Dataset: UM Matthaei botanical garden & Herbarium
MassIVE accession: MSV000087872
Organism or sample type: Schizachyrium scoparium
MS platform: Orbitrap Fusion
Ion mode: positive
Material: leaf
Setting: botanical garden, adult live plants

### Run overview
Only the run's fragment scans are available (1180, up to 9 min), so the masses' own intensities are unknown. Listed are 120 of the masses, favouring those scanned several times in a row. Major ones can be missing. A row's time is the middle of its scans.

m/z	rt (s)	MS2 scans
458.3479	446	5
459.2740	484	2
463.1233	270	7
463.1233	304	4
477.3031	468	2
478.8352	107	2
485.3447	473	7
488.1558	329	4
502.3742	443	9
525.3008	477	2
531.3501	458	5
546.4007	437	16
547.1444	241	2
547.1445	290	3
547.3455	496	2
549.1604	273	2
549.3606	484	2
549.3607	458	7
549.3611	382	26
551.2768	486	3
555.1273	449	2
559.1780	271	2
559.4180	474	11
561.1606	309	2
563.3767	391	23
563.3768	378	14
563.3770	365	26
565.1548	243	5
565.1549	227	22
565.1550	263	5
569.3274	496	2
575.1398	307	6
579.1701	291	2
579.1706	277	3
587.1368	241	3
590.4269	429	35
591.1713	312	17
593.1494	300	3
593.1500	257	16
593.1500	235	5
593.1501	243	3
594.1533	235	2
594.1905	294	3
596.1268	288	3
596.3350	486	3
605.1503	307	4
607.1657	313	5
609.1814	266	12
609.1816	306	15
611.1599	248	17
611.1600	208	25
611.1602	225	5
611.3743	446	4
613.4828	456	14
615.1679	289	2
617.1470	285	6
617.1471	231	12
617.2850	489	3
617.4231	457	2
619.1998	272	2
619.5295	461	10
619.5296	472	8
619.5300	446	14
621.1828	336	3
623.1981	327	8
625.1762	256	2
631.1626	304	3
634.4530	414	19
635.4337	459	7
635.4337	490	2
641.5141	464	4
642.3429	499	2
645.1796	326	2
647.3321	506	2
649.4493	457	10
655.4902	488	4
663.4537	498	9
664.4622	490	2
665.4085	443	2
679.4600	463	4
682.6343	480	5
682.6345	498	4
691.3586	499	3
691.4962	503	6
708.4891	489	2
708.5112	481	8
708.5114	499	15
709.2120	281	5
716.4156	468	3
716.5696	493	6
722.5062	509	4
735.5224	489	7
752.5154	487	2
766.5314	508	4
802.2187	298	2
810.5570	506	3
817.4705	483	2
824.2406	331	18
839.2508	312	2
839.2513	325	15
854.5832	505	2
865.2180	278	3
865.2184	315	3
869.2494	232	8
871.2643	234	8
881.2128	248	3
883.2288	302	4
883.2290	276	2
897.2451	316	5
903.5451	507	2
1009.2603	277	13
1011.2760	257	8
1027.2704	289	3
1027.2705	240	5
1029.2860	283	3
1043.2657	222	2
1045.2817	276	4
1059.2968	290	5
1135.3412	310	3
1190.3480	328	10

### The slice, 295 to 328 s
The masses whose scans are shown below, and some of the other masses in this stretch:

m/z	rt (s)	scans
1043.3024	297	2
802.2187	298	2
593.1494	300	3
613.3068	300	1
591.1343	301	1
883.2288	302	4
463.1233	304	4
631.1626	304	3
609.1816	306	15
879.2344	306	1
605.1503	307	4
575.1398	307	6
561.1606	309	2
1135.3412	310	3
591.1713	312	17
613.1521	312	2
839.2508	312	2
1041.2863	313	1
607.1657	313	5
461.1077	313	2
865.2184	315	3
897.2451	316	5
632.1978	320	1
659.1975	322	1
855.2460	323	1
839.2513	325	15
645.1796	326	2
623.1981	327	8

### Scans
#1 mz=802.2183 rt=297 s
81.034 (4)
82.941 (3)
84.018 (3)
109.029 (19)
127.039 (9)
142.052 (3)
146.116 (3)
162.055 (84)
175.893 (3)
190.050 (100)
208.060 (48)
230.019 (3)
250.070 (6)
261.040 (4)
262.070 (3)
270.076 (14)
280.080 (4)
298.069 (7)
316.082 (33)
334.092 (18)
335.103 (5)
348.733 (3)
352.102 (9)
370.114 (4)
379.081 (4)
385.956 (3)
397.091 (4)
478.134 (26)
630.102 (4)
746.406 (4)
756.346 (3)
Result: Best ion formula, uncertain: C37H40NO19+. Estimated probability 0.51.

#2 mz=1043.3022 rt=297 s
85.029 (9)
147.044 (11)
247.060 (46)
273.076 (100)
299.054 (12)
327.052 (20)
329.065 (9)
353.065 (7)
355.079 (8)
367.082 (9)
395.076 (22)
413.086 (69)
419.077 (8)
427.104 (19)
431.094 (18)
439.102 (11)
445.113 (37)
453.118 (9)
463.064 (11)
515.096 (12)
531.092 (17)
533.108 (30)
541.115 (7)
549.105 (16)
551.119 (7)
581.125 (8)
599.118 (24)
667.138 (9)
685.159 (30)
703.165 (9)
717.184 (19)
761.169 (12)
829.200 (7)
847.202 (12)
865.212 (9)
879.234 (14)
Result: Best ion formula, uncertain: C49H55O25+. Estimated probability 0.63.

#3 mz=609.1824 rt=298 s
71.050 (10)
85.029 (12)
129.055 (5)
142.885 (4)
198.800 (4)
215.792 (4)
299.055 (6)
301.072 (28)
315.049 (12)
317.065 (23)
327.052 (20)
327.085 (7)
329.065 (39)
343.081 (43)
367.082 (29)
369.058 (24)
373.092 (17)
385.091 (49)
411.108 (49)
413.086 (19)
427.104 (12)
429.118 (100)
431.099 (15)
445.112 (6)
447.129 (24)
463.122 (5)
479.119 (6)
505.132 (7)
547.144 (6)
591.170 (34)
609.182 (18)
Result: C28H33O15+; most likely C28H32O15 as [M+H]+. No structure assigned. Estimated probability 0.90. Likely class: Flavonoids.

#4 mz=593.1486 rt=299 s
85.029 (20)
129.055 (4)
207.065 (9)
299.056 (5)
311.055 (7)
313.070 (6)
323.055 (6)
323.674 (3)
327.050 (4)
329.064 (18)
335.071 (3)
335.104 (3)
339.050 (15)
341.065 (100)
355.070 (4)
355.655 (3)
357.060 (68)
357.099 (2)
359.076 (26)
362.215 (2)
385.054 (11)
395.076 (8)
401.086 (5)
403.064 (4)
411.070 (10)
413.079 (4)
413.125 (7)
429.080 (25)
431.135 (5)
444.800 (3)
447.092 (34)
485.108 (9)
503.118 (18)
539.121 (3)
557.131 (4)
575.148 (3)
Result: Neutral losses: C6H10O4 to 447.092. C27H29O15+; most likely C27H28O15 as [M+H]+. No structure assigned. Estimated probability 0.75. Likely class: Flavonoids.

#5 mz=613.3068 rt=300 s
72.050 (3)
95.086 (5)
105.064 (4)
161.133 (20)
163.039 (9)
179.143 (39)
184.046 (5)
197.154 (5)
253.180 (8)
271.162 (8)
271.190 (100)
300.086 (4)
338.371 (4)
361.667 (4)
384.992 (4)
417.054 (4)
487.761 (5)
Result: C27H49O15+; most likely C27H48O15 as [M+H]+. No structure assigned. Estimated probability 0.89.

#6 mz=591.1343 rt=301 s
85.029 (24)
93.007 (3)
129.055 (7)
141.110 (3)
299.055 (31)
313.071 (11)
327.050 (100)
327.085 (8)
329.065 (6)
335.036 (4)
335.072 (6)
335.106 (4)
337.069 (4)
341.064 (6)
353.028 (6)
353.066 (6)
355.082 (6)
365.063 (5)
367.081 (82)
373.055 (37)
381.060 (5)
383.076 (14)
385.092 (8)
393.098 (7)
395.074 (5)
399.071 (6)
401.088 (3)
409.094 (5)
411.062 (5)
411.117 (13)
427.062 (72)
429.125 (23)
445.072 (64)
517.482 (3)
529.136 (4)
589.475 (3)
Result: C27H27O15+; most likely C27H26O15 as [M+H]+. No structure assigned. Estimated probability 0.91.

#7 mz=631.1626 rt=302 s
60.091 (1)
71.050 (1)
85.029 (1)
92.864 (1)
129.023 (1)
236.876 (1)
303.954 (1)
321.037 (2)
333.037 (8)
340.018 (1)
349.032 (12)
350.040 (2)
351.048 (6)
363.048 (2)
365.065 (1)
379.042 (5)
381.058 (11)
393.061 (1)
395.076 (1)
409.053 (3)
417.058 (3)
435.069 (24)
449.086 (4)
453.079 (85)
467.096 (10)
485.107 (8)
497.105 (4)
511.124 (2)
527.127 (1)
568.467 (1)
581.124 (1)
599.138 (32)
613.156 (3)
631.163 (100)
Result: Comes out with scan 3, and the two masses fit one molecule, C28H32O15, as [M+H]+ there and [M+Na]+ here. So this ion is probably C28H32NaO15+.

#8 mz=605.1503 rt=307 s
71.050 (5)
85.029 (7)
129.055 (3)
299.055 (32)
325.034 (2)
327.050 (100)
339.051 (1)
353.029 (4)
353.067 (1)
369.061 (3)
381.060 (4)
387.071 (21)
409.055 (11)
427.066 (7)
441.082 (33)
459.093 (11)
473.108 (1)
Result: C28H29O15+; most likely C28H28O15 as [M+H]+. No structure assigned. Estimated probability 0.93. Likely class: Naphthacenes.
Chance of each structure for C28H28O15 [M+H]+:
8-demethyl-8-rhamnosyl-tetracenomycin C, COC(=O)c1c(OC2OC(C)C(O)C(O)C2O)cc2cc3c(c(O)c2c1C)C(=O)C1(O)C(=O)C=C(OC)C(O)C1(O)C3=O 44%
not listed 56%

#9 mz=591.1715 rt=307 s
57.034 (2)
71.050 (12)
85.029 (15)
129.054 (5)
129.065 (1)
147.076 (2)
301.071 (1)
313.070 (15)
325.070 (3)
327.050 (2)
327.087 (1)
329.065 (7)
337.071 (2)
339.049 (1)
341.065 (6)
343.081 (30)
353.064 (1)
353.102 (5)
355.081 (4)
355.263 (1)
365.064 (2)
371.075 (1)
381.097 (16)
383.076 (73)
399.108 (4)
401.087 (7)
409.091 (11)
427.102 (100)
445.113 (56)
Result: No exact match. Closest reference: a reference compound, CC1OC(c2c(O)cc3oc(-c4ccc(O)cc4)cc(=O)c3c2O)C(OC2OC(C)C(O)C(O)C2O)C(O)C1=O ([M+H]+ 561.1603), shifted by +30.0106 (+CH2O). Ion C28H31O14+, neutral C28H30O14. The formula is firmer than the structure.

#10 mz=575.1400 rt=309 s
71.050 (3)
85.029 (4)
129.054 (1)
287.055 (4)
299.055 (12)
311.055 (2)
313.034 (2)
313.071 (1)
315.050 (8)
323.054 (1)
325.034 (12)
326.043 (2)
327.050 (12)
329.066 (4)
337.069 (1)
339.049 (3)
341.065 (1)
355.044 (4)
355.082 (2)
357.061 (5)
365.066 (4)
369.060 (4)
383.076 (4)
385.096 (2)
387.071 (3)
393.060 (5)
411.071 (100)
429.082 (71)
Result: C27H27O14+; most likely C27H26O14 as [M+H]+. No structure assigned. Estimated probability 0.98. Likely class: Flavonoids.

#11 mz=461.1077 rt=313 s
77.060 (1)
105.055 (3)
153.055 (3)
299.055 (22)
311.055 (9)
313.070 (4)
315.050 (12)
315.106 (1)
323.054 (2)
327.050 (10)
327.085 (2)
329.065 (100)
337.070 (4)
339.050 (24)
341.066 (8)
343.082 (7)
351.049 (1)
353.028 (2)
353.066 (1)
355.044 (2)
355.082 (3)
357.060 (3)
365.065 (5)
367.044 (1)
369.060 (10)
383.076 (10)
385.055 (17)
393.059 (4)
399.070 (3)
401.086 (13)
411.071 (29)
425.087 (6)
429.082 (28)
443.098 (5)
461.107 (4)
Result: Ion formula C22H21O11+; adduct and structure open. Estimated probability 1.00.

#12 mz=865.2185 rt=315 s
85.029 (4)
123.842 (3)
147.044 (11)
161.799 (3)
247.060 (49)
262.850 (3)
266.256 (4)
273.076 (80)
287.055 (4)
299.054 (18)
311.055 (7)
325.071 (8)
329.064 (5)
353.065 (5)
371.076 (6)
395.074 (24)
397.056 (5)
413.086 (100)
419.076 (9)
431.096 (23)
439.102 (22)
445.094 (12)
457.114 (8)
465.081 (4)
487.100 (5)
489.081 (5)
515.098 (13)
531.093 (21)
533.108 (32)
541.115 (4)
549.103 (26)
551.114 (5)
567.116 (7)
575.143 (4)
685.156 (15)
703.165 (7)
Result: Neutral losses: C6H12O6 to 685.156. Best ion formula, uncertain: C42H41O20+. Estimated probability 0.63.

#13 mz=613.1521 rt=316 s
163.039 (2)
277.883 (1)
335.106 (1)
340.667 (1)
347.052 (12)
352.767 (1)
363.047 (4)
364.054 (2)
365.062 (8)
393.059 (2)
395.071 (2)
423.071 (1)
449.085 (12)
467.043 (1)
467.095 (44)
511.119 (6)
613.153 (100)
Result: Comes out with scan 9, and together they fit one molecule, C28H30O14, as [M+H]+ there and [M+Na]+ here. Neutral losses: C6H10O4 to 467.095. [M+Na]+ of C28H30O14; a weak lead is 3'-O-Methylmaysin, COc1cc(-c2cc(=O)c3c(O)c(C4OC(C)C(=O)C(O)C4OC4OC(C)C(O)C(O)C4O)c(O)cc3o2)ccc1O or something close to it. Estimated probability 0.52. Likely class: Flavonoids.

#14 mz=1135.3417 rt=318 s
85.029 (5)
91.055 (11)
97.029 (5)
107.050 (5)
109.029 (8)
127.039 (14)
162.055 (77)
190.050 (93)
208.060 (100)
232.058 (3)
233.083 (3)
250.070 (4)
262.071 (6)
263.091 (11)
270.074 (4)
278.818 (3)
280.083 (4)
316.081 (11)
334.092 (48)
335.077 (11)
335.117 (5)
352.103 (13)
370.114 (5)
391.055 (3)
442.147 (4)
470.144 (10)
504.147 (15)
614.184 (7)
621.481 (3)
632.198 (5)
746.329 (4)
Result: Best ion formula, uncertain: C70H53O15+. What was isolated is the M+2 isotope of that ion.

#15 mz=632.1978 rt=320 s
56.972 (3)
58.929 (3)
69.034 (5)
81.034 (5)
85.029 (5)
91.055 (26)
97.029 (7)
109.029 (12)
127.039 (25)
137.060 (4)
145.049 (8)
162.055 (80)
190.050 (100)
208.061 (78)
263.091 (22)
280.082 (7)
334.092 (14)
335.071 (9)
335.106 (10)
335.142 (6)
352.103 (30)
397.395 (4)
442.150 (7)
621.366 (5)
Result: Ion formula C30H34NO14+; adduct and structure open. Estimated probability 0.93.

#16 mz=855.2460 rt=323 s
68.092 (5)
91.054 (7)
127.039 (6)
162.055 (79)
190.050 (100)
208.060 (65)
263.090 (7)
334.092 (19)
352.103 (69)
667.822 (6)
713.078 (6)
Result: Fragments with one fitting formula: 127.039 C6H7O3+, 91.054 C7H7+.

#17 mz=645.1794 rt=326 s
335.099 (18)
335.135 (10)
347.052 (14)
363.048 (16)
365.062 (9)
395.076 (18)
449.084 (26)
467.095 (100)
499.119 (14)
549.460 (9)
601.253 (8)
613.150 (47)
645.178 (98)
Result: C29H34NaO15+; most likely C29H34O15 as [M+Na]+. No structure assigned. Estimated probability 0.97. Likely class: Flavonoids.

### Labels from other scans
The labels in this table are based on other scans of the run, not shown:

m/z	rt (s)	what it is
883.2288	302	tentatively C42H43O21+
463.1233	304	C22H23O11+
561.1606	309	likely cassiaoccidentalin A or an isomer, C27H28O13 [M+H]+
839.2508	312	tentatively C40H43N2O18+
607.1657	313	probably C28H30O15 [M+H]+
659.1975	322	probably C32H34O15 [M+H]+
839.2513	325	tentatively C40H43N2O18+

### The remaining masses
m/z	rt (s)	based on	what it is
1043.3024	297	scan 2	tentatively C49H55O25+
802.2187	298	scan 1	tentatively C37H40NO19+
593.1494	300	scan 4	probably C27H28O15 [M+H]+
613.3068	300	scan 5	probably C27H48O15 [M+H]+
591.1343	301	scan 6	probably C27H26O15 [M+H]+
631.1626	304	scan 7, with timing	probably [M+Na]+ of the molecule that gives 609.1816 (C28H32O15)
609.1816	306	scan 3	probably C28H32O15 [M+H]+
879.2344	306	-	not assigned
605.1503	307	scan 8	probably C28H28O15 [M+H]+
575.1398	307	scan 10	probably C27H26O14 [M+H]+
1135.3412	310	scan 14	perhaps an isotope peak of C70H53O15+
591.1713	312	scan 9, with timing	probably [M+H]+ of the molecule that gives 613.1521 (tentatively 3'-O-Methylmaysin or an isomer)
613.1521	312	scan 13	tentatively 3'-O-Methylmaysin or an isomer, C28H30O14 [M+Na]+
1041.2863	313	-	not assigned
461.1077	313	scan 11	C22H21O11+
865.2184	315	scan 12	tentatively C42H41O20+
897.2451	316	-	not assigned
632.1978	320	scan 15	C30H34NO14+
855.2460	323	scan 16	not assigned
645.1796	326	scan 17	probably C29H34O15 [M+Na]+
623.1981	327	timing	probably [M+H]+ of the molecule that gives 645.1796 (C29H34O15)

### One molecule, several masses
- At 306 s, 2 masses probably come from one molecule, C28H32O15: 609.1816 [M+H]+ and 631.1626 [M+Na]+.
- At 312 s, 2 masses probably come from one molecule, tentatively 3'-O-Methylmaysin or an isomer (C28H30O14): 613.1521 [M+Na]+ and 591.1713 [M+H]+.
- At 326 s, 2 masses probably come from one molecule, C29H34O15: 645.1796 [M+Na]+ and 623.1981 [M+H]+.